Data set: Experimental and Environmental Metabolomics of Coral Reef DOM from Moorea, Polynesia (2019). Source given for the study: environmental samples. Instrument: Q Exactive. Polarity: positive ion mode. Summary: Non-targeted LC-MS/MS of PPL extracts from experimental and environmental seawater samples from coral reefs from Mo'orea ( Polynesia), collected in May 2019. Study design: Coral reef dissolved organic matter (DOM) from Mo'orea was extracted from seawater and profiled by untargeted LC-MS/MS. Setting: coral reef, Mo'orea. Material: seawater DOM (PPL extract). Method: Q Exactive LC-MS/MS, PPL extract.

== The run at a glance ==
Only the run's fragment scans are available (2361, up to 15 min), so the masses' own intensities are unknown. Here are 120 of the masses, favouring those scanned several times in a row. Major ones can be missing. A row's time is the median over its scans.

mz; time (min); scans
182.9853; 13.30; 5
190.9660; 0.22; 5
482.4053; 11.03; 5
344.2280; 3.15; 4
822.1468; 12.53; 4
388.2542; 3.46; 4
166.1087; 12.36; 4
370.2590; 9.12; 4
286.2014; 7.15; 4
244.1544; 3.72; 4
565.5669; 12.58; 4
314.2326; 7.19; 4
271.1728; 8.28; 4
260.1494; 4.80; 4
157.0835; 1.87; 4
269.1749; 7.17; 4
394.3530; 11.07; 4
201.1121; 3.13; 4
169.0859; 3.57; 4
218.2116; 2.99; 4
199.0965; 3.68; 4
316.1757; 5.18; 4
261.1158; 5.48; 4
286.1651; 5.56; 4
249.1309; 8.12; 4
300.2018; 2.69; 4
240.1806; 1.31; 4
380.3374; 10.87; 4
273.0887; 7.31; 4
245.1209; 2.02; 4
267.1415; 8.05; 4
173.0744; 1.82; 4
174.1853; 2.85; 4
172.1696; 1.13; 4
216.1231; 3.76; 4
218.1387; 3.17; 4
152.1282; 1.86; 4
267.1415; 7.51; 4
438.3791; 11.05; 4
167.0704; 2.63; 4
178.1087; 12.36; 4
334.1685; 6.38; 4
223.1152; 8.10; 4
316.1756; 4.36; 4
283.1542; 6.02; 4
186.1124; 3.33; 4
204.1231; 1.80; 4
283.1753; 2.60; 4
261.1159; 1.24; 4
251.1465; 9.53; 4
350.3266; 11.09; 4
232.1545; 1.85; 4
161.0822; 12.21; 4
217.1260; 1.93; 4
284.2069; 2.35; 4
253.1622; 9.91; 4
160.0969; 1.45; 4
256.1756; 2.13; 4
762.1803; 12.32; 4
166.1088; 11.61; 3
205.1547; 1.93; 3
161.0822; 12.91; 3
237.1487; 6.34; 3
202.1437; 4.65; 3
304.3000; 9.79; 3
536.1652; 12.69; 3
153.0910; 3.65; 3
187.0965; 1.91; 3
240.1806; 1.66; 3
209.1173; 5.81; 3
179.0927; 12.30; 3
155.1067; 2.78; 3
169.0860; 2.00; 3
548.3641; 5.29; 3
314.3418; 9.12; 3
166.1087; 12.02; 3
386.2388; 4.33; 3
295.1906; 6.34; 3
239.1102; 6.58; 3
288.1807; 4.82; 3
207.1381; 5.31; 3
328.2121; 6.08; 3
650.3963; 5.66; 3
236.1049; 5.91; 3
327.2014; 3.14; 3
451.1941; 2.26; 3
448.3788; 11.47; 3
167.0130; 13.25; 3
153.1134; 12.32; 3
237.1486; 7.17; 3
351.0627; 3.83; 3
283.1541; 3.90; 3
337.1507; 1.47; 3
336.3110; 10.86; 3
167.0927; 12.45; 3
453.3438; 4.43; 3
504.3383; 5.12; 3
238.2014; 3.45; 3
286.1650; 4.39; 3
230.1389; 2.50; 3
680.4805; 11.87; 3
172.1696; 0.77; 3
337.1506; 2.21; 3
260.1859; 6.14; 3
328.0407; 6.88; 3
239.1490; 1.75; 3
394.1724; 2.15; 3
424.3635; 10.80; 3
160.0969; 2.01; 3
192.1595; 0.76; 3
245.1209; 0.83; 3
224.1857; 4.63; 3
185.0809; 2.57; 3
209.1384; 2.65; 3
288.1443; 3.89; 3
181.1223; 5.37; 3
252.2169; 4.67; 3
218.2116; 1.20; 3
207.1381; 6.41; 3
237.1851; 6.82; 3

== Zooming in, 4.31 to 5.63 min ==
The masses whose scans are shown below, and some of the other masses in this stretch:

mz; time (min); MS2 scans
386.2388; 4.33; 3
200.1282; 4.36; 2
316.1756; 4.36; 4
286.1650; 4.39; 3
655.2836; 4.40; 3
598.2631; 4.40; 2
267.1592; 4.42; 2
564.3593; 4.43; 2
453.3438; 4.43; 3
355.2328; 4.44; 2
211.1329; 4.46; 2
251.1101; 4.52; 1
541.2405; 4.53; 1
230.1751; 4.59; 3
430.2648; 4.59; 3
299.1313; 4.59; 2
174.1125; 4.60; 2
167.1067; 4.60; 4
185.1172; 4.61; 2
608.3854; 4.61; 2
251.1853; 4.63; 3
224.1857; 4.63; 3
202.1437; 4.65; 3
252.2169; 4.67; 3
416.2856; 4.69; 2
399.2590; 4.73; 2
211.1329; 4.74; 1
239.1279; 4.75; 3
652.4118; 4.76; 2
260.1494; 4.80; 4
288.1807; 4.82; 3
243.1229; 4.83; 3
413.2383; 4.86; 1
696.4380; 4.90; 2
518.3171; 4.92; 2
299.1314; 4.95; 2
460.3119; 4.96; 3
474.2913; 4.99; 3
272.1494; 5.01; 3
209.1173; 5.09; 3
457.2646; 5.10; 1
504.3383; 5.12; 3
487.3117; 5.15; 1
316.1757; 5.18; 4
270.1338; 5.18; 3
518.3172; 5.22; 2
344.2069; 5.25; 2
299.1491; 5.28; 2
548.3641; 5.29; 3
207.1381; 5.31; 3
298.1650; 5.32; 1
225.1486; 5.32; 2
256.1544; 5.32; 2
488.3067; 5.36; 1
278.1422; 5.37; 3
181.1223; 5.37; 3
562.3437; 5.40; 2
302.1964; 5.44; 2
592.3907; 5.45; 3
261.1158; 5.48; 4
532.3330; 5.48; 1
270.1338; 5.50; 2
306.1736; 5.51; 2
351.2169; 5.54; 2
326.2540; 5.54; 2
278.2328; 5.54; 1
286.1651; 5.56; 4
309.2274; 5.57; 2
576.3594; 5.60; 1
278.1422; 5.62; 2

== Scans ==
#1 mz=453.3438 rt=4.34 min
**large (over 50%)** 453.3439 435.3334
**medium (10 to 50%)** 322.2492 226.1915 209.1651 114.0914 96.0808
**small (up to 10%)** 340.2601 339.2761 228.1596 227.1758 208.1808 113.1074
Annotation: Composition C24H45N4O4+; not identified further. Likely class: Lactams.
Peak formulas, by exact mass: 96.0808: C6H10N+; 113.1074: C6H13N2+; 114.0914: C6H12NO+; 208.1808: C12H22N3+; 209.1651: C12H21N2O+; 226.1915: C12H24N3O+; 227.1758: C12H23N2O2+; 228.1596: C12H22NO3+; 322.2492: C18H32N3O2+; 339.2761: C18H35N4O2+; 340.2601: C18H34N3O3+; 435.3334: C24H43N4O3+ (H2O lost); 453.3439: C24H45N4O4+ precursor

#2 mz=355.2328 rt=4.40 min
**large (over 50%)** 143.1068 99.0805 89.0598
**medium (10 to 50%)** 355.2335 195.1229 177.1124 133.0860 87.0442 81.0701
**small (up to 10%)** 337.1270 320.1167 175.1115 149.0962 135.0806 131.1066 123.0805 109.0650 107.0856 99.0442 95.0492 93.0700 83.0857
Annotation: C16H35O8+; most likely C16H34O8 as [M+H]+. No structure assigned.
Peak formulas, by exact mass: 81.0701: C6H9+; 83.0857: C6H11+; 87.0442: C4H7O2+; 89.0598: C4H9O2+; 93.0700: C7H9+; 95.0492: C6H7O+; 99.0442: C5H7O2+; 99.0805: C6H11O+; 107.0856: C8H11+; 109.0650: C7H9O+; 123.0805: C8H11O+; 131.1066: C7H15O2+; 133.0860: C6H13O3+; 135.0806: C9H11O+; 143.1068: C8H15O2+; 149.0962: C10H13O+; 175.1115: C12H15O+; 177.1124: C8H17O4+; 195.1229: C8H19O5+; 355.2335: C16H35O8+ precursor

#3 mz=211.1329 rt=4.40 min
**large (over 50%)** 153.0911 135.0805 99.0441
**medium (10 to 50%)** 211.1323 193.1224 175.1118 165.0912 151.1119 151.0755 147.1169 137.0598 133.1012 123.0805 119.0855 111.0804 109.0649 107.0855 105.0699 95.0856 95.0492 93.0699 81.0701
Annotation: C12H19O3+; most likely C12H18O3 as [M+H]+. No structure assigned.
Peak formulas, by exact mass: 81.0701: C6H9+; 93.0699: C7H9+; 95.0492: C6H7O+; 95.0856: C7H11+; 99.0441: C5H7O2+; 105.0699: C8H9+; 107.0855: C8H11+; 109.0649: C7H9O+; 111.0804: C7H11O+; 119.0855: C9H11+ (C3H8O3 lost); 123.0805: C8H11O+ (C4H8O2 lost); 133.1012: C10H13+ (C2H6O3 lost); 135.0805: C9H11O+ (C3H8O2 lost); 137.0598: C8H9O2+ (C4H10O lost); 147.1169: C11H15+ (CH2O2 + H2O lost); 151.0755: C9H11O2+ (C3H8O lost); 151.1119: C10H15O+ (C2H4O2 lost); 153.0911: C9H13O2+ (C3H6O lost); 165.0912: C10H13O2+ (C2H6O lost); 175.1118: C12H15O+ (2 H2O lost); 193.1224: C12H17O2+ (H2O lost); 211.1323: C12H19O3+ precursor

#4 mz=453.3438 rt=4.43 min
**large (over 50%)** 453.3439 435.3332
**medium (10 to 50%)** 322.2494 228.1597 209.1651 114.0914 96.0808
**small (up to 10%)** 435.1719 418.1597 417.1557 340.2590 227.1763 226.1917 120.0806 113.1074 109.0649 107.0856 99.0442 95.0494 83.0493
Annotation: Composition C24H45N4O4+; not identified further. Likely class: Lactams.
Peak formulas, by exact mass: 83.0493: C5H7O+; 95.0494: C6H7O+; 96.0808: C6H10N+; 99.0442: C5H7O2+; 107.0856: C8H11+; 109.0649: C7H9O+; 113.1074: C6H13N2+; 114.0914: C6H12NO+; 120.0806: C8H10N+; 209.1651: C12H21N2O+; 226.1917: C12H24N3O+; 227.1763: C12H23N2O2+; 228.1597: C12H22NO3+; 322.2494: C18H32N3O2+; 340.2590: C18H34N3O3+; 435.3332: C24H43N4O3+ (H2O lost); 453.3439: C24H45N4O4+ precursor

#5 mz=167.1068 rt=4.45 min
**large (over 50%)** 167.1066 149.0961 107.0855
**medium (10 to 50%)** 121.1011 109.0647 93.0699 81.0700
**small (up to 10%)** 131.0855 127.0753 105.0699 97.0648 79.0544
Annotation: Composition C10H15O2+; not identified further.
Peak formulas, by exact mass: 79.0544: C6H7+ (C4H8O2 lost); 81.0700: C6H9+ (C4H6O2 lost); 93.0699: C7H9+ (C3H6O2 lost); 97.0648: C6H9O+ (C4H6O lost); 105.0699: C8H9+ (C2H6O2 lost); 107.0855: C8H11+ (C2H4O2 lost); 109.0647: C7H9O+ (C3H6O lost); 121.1011: C9H13+ (CH2O2 lost); 127.0753: C7H11O2+ (C3H4 lost); 131.0855: C10H11+ (2 H2O lost); 149.0961: C10H13O+ (H2O lost); 167.1066: C10H15O2+ precursor

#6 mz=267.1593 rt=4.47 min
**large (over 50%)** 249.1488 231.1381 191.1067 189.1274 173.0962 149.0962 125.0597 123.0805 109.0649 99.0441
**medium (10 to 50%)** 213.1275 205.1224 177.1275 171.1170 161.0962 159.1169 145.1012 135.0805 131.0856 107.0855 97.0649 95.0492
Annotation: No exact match. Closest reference: artemisinin, CC1CCC2C(C)C(=O)OC3OC4(C)CCC1C32OO4 ([M+H-H2O]+ 265.1434), shifted by +2.0157 (+H2). (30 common, 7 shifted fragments) That gives C15H23O4+. The link is tentative.
Peak formulas, by exact mass: 95.0492: C6H7O+; 97.0649: C6H9O+; 99.0441: C5H7O2+; 107.0855: C8H11+; 109.0649: C7H9O+; 123.0805: C8H11O+; 125.0597: C7H9O2+; 131.0856: C10H11+; 135.0805: C9H11O+; 145.1012: C11H13+; 149.0962: C10H13O+; 159.1169: C12H15+; 161.0962: C11H13O+; 173.0962: C12H13O+; 177.1275: C12H17O+ (C3H6O3 lost); 189.1274: C13H17O+ (C2H6O3 lost); 191.1067: C12H15O2+ (C3H8O2 lost); 205.1224: C13H17O2+ (C2H6O2 lost); 213.1275: C15H17O+ (3 H2O lost); 231.1381: C15H19O2+ (2 H2O lost); 249.1488: C15H21O3+ (H2O lost)

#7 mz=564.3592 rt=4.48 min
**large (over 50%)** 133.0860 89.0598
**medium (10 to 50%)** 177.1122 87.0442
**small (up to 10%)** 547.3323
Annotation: dodecaethylene glycol, C24H50O13, [M+NH4]+, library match (level 2). SMILES OCCOCCOCCOCCOCCOCCOCCOCCOCCOCCOCCOCCO.
Peak formulas, by exact mass: 87.0442: C4H7O2+; 89.0598: C4H9O2+; 133.0860: C6H13O3+; 177.1122: C8H17O4+; 547.3323: C24H51O13+ (NH3 lost)

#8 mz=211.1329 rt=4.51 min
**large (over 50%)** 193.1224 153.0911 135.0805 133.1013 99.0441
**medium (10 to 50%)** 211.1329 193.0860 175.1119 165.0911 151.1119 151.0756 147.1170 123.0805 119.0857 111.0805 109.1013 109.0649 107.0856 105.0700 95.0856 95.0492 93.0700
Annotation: C12H19O3+; most likely C12H18O3 as [M+H]+. No structure assigned.
Peak formulas, by exact mass: 93.0700: C7H9+; 95.0492: C6H7O+; 95.0856: C7H11+; 99.0441: C5H7O2+; 105.0700: C8H9+; 107.0856: C8H11+; 109.0649: C7H9O+; 109.1013: C8H13+; 111.0805: C7H11O+; 119.0857: C9H11+ (C3H8O3 lost); 123.0805: C8H11O+ (C4H8O2 lost); 133.1013: C10H13+ (C2H6O3 lost); 135.0805: C9H11O+ (C3H8O2 lost); 147.1170: C11H15+ (CH2O2 + H2O lost); 151.0756: C9H11O2+ (C3H8O lost); 151.1119: C10H15O+ (C2H4O2 lost); 153.0911: C9H13O2+ (C3H6O lost); 165.0911: C10H13O2+ (C2H6O lost); 175.1119: C12H15O+ (2 H2O lost); 193.1224: C12H17O2+ (H2O lost); 211.1329: C12H19O3+ precursor

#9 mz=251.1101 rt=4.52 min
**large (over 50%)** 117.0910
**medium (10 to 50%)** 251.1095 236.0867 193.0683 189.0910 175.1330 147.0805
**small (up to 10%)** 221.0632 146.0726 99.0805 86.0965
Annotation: Fragments with one fitting formula: 86.0965 C5H12N+. Tentative formulas, best first: C14H19O2S+ 0.40. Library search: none.

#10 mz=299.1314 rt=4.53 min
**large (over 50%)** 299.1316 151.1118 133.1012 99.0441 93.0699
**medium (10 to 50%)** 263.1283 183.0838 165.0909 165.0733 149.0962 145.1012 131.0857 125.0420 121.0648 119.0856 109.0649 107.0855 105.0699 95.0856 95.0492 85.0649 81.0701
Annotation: Composition C15H23O4S+; not identified further.
Peak formulas, by exact mass: 81.0701: C6H9+; 85.0649: C5H9O+; 93.0699: C7H9+; 95.0492: C6H7O+; 95.0856: C7H11+; 99.0441: C5H7O2+; 105.0699: C8H9+; 107.0855: C8H11+; 109.0649: C7H9O+; 119.0856: C9H11+; 121.0648: C8H9O+; 125.0420: C7H9S+; 131.0857: C10H11+; 133.1012: C10H13+; 145.1012: C11H13+; 149.0962: C10H13O+; 151.1118: C10H15O+; 165.0733: C10H13S+; 165.0909: C10H13O2+; 183.0838: C10H15OS+; 263.1283: C15H19O4+; 299.1316: C15H23O4S+ precursor

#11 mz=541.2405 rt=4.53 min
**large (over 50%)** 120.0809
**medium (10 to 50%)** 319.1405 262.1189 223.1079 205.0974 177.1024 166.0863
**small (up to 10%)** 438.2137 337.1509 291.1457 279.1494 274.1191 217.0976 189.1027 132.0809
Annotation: C26H33N6O7+; most likely C26H32N6O7 as [M+H]+. No structure assigned. Likely class: Polypeptides.
Peak formulas, by exact mass: 120.0809: C8H10N+; 132.0809: C9H10N+; 166.0863: C9H12NO2+; 177.1024: C10H13N2O+; 189.1027: C11H13N2O+; 205.0974: C11H13N2O2+; 217.0976: C12H13N2O2+; 223.1079: C11H15N2O3+; 262.1189: C13H16N3O3+; 274.1191: C14H16N3O3+; 279.1494: C18H19N2O+; 291.1457: C14H19N4O3+; 319.1405: C15H19N4O4+; 337.1509: C15H21N4O5+; 438.2137: C23H28N5O4+

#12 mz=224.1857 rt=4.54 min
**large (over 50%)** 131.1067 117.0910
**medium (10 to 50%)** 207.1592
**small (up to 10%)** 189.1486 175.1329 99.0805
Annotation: C10H26NO4+; most likely C10H22O4 as [M+NH4]+. No structure assigned. Likely class: Organooxygen compounds.
Ranked candidates for C10H22O4 [M+NH4]+: 8% COCC(C)OCC(C)OCC(C)O; 7% 3-[3-(3-methoxypropoxy)propoxy]propan-1-ol, COCCCOCCCOCCCO; 7% 1-[1-(2-methoxypropoxy)propan-2-yloxy]propan-2-ol, COC(C)COCC(C)OCC(C)O; 3% 1-[2-(2-methoxypropoxy)propoxy]propan-2-ol, COC(C)COC(C)COCC(C)O; 75% not listed
Peak formulas, by exact mass: 99.0805: C6H11O+; 117.0910: C6H13O2+; 131.1067: C7H15O2+; 175.1329: C9H19O3+; 189.1486: C10H21O3+ (H2O + NH3 lost); 207.1592: C10H23O4+ (NH3 lost)

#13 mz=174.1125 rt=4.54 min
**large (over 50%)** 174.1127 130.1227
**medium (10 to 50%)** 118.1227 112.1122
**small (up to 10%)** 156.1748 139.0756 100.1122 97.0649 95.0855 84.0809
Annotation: Composition C8H16NO3+; not identified further. Possibly formed in the source.
Peak formulas, by exact mass: 84.0809: C5H10N+ (C3H6O3 lost); 95.0855: C7H11+ (CH5NO3 lost); 97.0649: C6H9O+ (C2H7NO2 lost); 100.1122: C6H14N+ (C2H2O3 lost); 112.1122: C7H14N+ (CH2O3 lost); 118.1227: C6H16NO+ (C2O2 lost); 130.1227: C7H16NO+ (CO2 lost); 139.0756: C8H11O2+ (H2O + NH3 lost); 174.1127: C8H16NO3+ precursor

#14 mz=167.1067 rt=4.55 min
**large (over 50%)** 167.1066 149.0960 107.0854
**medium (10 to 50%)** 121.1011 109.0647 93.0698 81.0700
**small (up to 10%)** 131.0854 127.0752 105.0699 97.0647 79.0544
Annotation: Composition C10H15O2+; not identified further. Possibly formed in the source.
Peak formulas, by exact mass: 79.0544: C6H7+ (C4H8O2 lost); 81.0700: C6H9+ (C4H6O2 lost); 93.0698: C7H9+ (C3H6O2 lost); 97.0647: C6H9O+ (C4H6O lost); 105.0699: C8H9+ (C2H6O2 lost); 107.0854: C8H11+ (C2H4O2 lost); 109.0647: C7H9O+ (C3H6O lost); 121.1011: C9H13+ (CH2O2 lost); 127.0752: C7H11O2+ (C3H4 lost); 131.0854: C10H11+ (2 H2O lost); 149.0960: C10H13O+ (H2O lost); 167.1066: C10H15O2+ precursor

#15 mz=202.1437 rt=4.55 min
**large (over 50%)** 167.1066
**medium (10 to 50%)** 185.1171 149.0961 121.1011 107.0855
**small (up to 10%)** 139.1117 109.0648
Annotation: C10H20NO3+; most likely C10H16O3 as [M+NH4]+. No structure assigned. Likely class: Lactones.
Ranked candidates for C10H16O3 [M+NH4]+: 17% CC(=O)CCCCC1CCC(=O)O1 (in silico); 3% CC(=O)CCC1CC(=O)OC1(C)C; 3% 6,6-dimethyl-5-(2-oxopropyl)oxan-2-one, CC(=O)CC1CCC(=O)OC1(C)C; 77% not listed
Peak formulas, by exact mass: 107.0855: C8H11+; 109.0648: C7H9O+; 121.1011: C9H13+; 139.1117: C9H15O+ (CH5NO2 lost); 149.0961: C10H13O+ (2 H2O + NH3 lost); 167.1066: C10H15O2+ (H2O + NH3 lost); 185.1171: C10H17O3+ (NH3 lost)

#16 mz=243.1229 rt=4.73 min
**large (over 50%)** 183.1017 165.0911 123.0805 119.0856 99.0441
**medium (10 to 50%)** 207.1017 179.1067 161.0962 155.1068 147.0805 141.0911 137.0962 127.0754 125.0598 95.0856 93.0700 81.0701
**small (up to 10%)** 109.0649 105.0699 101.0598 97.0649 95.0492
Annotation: Composition C12H19O5+; not identified further.
Peak formulas, by exact mass: 81.0701: C6H9+; 93.0700: C7H9+; 95.0492: C6H7O+; 95.0856: C7H11+; 97.0649: C6H9O+; 99.0441: C5H7O2+; 101.0598: C5H9O2+; 105.0699: C8H9+; 109.0649: C7H9O+; 119.0856: C9H11+; 123.0805: C8H11O+; 125.0598: C7H9O2+; 127.0754: C7H11O2+; 137.0962: C9H13O+; 141.0911: C8H13O2+; 147.0805: C10H11O+; 155.1068: C9H15O2+ (C3H4O3 lost); 161.0962: C11H13O+; 165.0911: C10H13O2+ (C2H6O3 lost); 179.1067: C11H15O2+ (CH2O2 + H2O lost); 183.1017: C10H15O3+ (C2H4O2 lost); 207.1017: C12H15O3+ (2 H2O lost)

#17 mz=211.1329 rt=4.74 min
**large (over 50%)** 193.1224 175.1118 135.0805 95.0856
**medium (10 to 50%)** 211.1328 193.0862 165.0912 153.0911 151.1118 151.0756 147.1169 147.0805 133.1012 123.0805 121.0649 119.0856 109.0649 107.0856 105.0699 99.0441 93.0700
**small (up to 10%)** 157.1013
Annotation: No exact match. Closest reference: Methyl jasmonate, CCC=CCC1C(=O)CCC1CC(=O)OC ([M+H]+ 225.1485), shifted by -14.0157 (-CH2). 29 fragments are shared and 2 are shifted. That gives C12H18O3 ([M+H]+). The formula is firmer than the structure.
Peak formulas, by exact mass: 93.0700: C7H9+; 95.0856: C7H11+; 105.0699: C8H9+; 107.0856: C8H11+; 109.0649: C7H9O+; 119.0856: C9H11+ (C3H8O3 lost); 123.0805: C8H11O+ (C4H8O2 lost); 133.1012: C10H13+ (C2H6O3 lost); 135.0805: C9H11O+ (C3H8O2 lost); 147.1169: C11H15+ (CH2O2 + H2O lost); 151.0756: C9H11O2+ (C3H8O lost); 151.1118: C10H15O+ (C2H4O2 lost); 165.0912: C10H13O2+ (C2H6O lost); 175.1118: C12H15O+ (2 H2O lost); 193.1224: C12H17O2+ (H2O lost); 211.1328: C12H19O3+ precursor

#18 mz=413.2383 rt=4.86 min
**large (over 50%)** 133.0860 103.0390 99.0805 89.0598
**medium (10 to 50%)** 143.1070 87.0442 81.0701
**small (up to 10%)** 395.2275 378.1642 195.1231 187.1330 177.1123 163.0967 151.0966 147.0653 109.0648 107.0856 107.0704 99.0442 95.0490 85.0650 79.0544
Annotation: Composition C18H37O10+; not identified further.
Peak formulas, by exact mass: 79.0544: C6H7+; 81.0701: C6H9+; 85.0650: C5H9O+; 87.0442: C4H7O2+; 89.0598: C4H9O2+; 95.0490: C6H7O+; 99.0442: C5H7O2+; 99.0805: C6H11O+; 103.0390: C4H7O3+; 107.0704: C4H11O3+; 107.0856: C8H11+; 109.0648: C7H9O+; 133.0860: C6H13O3+; 143.1070: C8H15O2+; 147.0653: C6H11O4+; 151.0966: C6H15O4+; 163.0967: C7H15O4+; 177.1123: C8H17O4+; 187.1330: C10H19O3+; 195.1231: C8H19O5+; 395.2275: C18H35O9+ (H2O lost)

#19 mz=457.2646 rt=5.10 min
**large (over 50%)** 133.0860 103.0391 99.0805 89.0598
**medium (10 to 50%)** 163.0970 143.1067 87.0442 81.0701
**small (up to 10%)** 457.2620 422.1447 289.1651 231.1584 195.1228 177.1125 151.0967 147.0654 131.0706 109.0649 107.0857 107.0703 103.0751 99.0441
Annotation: C20H41O11+; most likely C20H40O11 as [M+H]+. No structure assigned.
Peak formulas, by exact mass: 81.0701: C6H9+; 87.0442: C4H7O2+; 89.0598: C4H9O2+; 99.0441: C5H7O2+; 99.0805: C6H11O+; 103.0391: C4H7O3+; 103.0751: C5H11O2+; 107.0703: C4H11O3+; 107.0857: C8H11+; 109.0649: C7H9O+; 131.0706: C6H11O3+; 133.0860: C6H13O3+; 143.1067: C8H15O2+; 147.0654: C6H11O4+; 151.0967: C6H15O4+; 163.0970: C7H15O4+; 177.1125: C8H17O4+; 195.1228: C8H19O5+; 231.1584: C12H23O4+; 457.2620: C20H41O11+ precursor

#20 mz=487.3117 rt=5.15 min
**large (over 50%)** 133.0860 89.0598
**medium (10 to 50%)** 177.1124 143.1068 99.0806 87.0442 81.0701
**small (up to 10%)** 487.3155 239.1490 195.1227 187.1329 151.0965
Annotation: Composition C22H47O11+; not identified further. Likely class: Organooxygen compounds.
Peak formulas, by exact mass: 81.0701: C6H9+; 87.0442: C4H7O2+; 89.0598: C4H9O2+; 99.0806: C6H11O+; 133.0860: C6H13O3+; 143.1068: C8H15O2+; 151.0965: C6H15O4+; 177.1124: C8H17O4+; 187.1329: C10H19O3+; 195.1227: C8H19O5+; 239.1490: C10H23O6+; 487.3155: C22H47O11+ precursor

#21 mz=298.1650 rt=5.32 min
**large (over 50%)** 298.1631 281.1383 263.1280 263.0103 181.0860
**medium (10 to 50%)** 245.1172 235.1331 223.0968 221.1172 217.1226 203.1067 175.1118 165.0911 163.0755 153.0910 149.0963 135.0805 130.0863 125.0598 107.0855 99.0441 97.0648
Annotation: Mass differences fit NH3 to 281.1383, H2O + NH3 to 263.1280. Fragments with one fitting formula: 149.0963 C10H13O+, 135.0805 C9H11O+, 130.0863 C6H12NO2+, 125.0598 C7H9O2+, 107.0855 C8H11+, 99.0441 C5H7O2+, 97.0648 C6H9O+. No confident formula. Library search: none.

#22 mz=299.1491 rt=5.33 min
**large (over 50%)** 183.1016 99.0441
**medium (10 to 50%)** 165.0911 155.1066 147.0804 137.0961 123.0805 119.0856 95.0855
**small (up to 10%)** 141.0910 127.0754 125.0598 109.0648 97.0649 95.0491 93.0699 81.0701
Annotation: C15H23O6+; most likely C15H22O6 as [M+H]+. No structure assigned.
Peak formulas, by exact mass: 81.0701: C6H9+; 93.0699: C7H9+; 95.0491: C6H7O+; 95.0855: C7H11+; 97.0649: C6H9O+; 99.0441: C5H7O2+; 109.0648: C7H9O+; 119.0856: C9H11+; 123.0805: C8H11O+; 125.0598: C7H9O2+; 127.0754: C7H11O2+; 137.0961: C9H13O+; 141.0910: C8H13O2+; 147.0804: C10H11O+; 155.1066: C9H15O2+; 165.0911: C10H13O2+; 183.1016: C10H15O3+

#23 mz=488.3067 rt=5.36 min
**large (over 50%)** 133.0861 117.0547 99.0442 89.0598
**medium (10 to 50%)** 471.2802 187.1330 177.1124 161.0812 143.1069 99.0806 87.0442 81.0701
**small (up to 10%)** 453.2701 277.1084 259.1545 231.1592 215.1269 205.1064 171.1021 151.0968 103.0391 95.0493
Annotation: C21H46NO11+; most likely C21H42O11 as [M+NH4]+. No structure assigned.
Peak formulas, by exact mass: 81.0701: C6H9+; 87.0442: C4H7O2+; 89.0598: C4H9O2+; 95.0493: C6H7O+; 99.0442: C5H7O2+; 99.0806: C6H11O+; 103.0391: C4H7O3+; 117.0547: C5H9O3+; 133.0861: C6H13O3+; 143.1069: C8H15O2+; 151.0968: C6H15O4+; 161.0812: C7H13O4+; 171.1021: C9H15O3+; 177.1124: C8H17O4+; 187.1330: C10H19O3+; 205.1064: C9H17O5+; 231.1592: C12H23O4+; 259.1545: C13H23O5+; 453.2701: C21H41O10+ (H2O + NH3 lost); 471.2802: C21H43O11+ (NH3 lost)

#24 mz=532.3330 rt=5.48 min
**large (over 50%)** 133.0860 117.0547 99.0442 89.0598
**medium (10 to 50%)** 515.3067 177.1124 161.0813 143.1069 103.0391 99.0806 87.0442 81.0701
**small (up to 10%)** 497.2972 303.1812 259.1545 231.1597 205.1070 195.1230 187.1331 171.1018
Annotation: C23H50NO12+; most likely C23H46O12 as [M+NH4]+. No structure assigned.
Peak formulas, by exact mass: 81.0701: C6H9+; 87.0442: C4H7O2+; 89.0598: C4H9O2+; 99.0442: C5H7O2+; 99.0806: C6H11O+; 103.0391: C4H7O3+; 117.0547: C5H9O3+; 133.0860: C6H13O3+; 143.1069: C8H15O2+; 161.0813: C7H13O4+; 171.1018: C9H15O3+; 177.1124: C8H17O4+; 187.1331: C10H19O3+; 195.1230: C8H19O5+; 205.1070: C9H17O5+; 231.1597: C12H23O4+; 259.1545: C13H23O5+; 497.2972: C23H45O11+ (H2O + NH3 lost); 515.3067: C23H47O12+ (NH3 lost)

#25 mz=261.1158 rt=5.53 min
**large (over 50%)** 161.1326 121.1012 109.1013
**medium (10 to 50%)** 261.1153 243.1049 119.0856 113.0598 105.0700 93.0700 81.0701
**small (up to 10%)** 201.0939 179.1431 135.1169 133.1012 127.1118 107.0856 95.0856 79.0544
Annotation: Composition C12H21O4S+; not identified further.
Peak formulas, by exact mass: 79.0544: C6H7+; 81.0701: C6H9+; 93.0700: C7H9+; 95.0856: C7H11+; 105.0700: C8H9+; 107.0856: C8H11+; 109.1013: C8H13+; 113.0598: C6H9O2+; 119.0856: C9H11+; 121.1012: C9H13+; 127.1118: C8H15O+; 133.1012: C10H13+; 135.1169: C10H15+; 161.1326: C12H17+; 179.1431: C12H19O+ (H2O3S lost); 201.0939: C10H17O2S+ (C2H4O2 lost); 243.1049: C12H19O3S+ (H2O lost); 261.1153: C12H21O4S+ precursor

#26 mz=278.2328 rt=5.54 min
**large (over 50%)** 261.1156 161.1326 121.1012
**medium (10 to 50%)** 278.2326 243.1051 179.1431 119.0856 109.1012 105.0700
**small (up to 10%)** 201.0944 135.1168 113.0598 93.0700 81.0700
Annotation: Composition C14H32NO4+; not identified further.
Peak formulas, by exact mass: 81.0700: C6H9+; 93.0700: C7H9+; 105.0700: C8H9+; 109.1012: C8H13+; 113.0598: C6H9O2+; 119.0856: C9H11+; 121.1012: C9H13+; 135.1168: C10H15+; 161.1326: C12H17+; 179.1431: C12H19O+; 278.2326: C14H32NO4+ precursor

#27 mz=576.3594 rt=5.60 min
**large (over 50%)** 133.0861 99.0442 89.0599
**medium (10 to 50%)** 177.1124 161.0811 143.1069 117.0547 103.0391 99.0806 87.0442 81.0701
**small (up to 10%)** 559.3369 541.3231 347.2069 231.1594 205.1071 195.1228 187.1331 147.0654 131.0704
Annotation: C25H54NO13+; most likely C25H50O13 as [M+NH4]+. No structure assigned.
Peak formulas, by exact mass: 81.0701: C6H9+; 87.0442: C4H7O2+; 89.0599: C4H9O2+; 99.0442: C5H7O2+; 99.0806: C6H11O+; 103.0391: C4H7O3+; 117.0547: C5H9O3+; 131.0704: C6H11O3+; 133.0861: C6H13O3+; 143.1069: C8H15O2+; 147.0654: C6H11O4+; 161.0811: C7H13O4+; 177.1124: C8H17O4+; 187.1331: C10H19O3+; 195.1228: C8H19O5+; 205.1071: C9H17O5+; 231.1594: C12H23O4+; 541.3231: C25H49O12+ (H2O + NH3 lost)

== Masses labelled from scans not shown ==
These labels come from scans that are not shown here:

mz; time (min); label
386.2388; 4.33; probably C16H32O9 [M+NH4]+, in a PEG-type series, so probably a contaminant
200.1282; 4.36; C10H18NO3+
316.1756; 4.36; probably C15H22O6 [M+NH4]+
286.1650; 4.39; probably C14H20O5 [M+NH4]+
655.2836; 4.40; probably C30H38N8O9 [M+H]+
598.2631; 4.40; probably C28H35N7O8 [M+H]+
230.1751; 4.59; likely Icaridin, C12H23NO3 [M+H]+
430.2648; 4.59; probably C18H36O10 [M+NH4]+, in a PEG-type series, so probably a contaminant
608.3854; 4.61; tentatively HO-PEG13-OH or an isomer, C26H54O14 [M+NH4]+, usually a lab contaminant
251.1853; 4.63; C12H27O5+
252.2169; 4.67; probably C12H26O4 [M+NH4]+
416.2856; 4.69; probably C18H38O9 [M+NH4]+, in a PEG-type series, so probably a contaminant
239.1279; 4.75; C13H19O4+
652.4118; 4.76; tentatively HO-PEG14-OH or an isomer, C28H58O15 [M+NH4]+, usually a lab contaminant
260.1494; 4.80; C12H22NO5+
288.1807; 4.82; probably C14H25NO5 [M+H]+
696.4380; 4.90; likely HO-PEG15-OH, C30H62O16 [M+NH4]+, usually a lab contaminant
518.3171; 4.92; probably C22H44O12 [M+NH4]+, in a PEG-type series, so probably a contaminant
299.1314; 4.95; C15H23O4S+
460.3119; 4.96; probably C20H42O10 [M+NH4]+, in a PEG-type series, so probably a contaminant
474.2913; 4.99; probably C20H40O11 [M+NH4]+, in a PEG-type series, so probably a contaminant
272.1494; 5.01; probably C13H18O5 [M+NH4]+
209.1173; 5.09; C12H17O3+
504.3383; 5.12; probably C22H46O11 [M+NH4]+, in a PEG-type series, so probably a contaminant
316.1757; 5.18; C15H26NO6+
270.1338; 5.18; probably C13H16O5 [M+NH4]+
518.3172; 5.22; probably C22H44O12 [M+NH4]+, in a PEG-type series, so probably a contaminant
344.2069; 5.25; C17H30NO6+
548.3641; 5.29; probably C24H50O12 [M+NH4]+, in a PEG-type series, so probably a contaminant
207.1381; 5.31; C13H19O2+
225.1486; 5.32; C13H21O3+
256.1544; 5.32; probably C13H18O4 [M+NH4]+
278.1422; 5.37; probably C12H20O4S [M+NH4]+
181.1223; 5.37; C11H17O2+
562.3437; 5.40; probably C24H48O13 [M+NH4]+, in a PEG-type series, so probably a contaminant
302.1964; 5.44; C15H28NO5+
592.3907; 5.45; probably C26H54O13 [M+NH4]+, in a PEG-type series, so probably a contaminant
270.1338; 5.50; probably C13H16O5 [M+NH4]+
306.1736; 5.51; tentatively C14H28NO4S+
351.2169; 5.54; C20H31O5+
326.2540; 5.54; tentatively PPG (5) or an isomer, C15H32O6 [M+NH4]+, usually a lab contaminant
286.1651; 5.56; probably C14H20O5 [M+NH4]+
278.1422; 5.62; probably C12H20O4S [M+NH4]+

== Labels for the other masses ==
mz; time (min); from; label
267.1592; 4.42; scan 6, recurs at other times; C15H23O4+ (perhaps background, or a peak's tail)
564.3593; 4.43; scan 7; putatively dodecaethylene glycol, C24H50O13 [M+NH4]+, usually a lab contaminant
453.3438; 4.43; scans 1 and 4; C24H45N4O4+
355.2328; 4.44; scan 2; probably C16H34O8 [M+H]+, in a PEG-type series, so probably a contaminant
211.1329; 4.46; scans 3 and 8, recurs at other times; probably C12H18O3 [M+H]+ (perhaps background, or a peak's tail)
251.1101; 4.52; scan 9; unlabelled
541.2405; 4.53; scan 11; probably C26H32N6O7 [M+H]+
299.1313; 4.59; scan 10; C15H23O4S+
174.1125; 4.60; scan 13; C8H16NO3+
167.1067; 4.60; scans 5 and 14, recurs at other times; C10H15O2+ (perhaps background, or a peak's tail)
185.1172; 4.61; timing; probably [M+H]+ of the molecule that gives 202.1437 (C10H16O3)
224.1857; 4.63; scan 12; probably C10H22O4 [M+NH4]+
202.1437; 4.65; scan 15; probably C10H16O3 [M+NH4]+
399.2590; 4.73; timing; probably [M+H]+ of the molecule that gives 416.2856 (C18H38O9), in a PEG-type series, so probably a contaminant
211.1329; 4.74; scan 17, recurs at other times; probably C12H18O3 [M+H]+ (perhaps background, or a peak's tail)
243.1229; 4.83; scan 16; C12H19O5+
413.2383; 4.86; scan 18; C18H37O10+
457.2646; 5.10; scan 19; probably C20H40O11 [M+H]+
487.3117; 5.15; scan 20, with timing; probably [M+H]+ of the molecule that gives 504.3383 (C22H46O11), in a PEG-type series, so probably a contaminant
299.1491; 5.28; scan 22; probably C15H22O6 [M+H]+
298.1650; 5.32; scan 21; unlabelled
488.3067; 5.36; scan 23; probably C21H42O11 [M+NH4]+, in a PEG-type series, so probably a contaminant
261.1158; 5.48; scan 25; C12H21O4S+
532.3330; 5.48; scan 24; probably C23H46O12 [M+NH4]+, in a PEG-type series, so probably a contaminant
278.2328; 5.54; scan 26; C14H32NO4+
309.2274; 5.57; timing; probably [M+H]+ of the molecule that gives 326.2540 (tentatively PPG (5) or an isomer), usually a lab contaminant
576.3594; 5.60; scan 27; probably C25H50O13 [M+NH4]+, in a PEG-type series, so probably a contaminant

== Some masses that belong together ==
- At 4.65 min, 2 masses probably come from one molecule, C10H16O3: 202.1437 [M+NH4]+ and 185.1172 [M+H]+.
- At 4.69 min, 2 masses probably come from one molecule, C18H38O9, in a PEG-type series, so probably a contaminant: 416.2856 [M+NH4]+ and 399.2590 [M+H]+.
- At 5.12 min, 2 masses probably come from one molecule, C22H46O11, in a PEG-type series, so probably a contaminant: 504.3383 [M+NH4]+ and 487.3117 [M+H]+.
- At 5.54 min, 2 masses probably come from one molecule, tentatively PPG (5) or an isomer (C15H32O6), usually a lab contaminant: 326.2540 [M+NH4]+ and 309.2274 [M+H]+.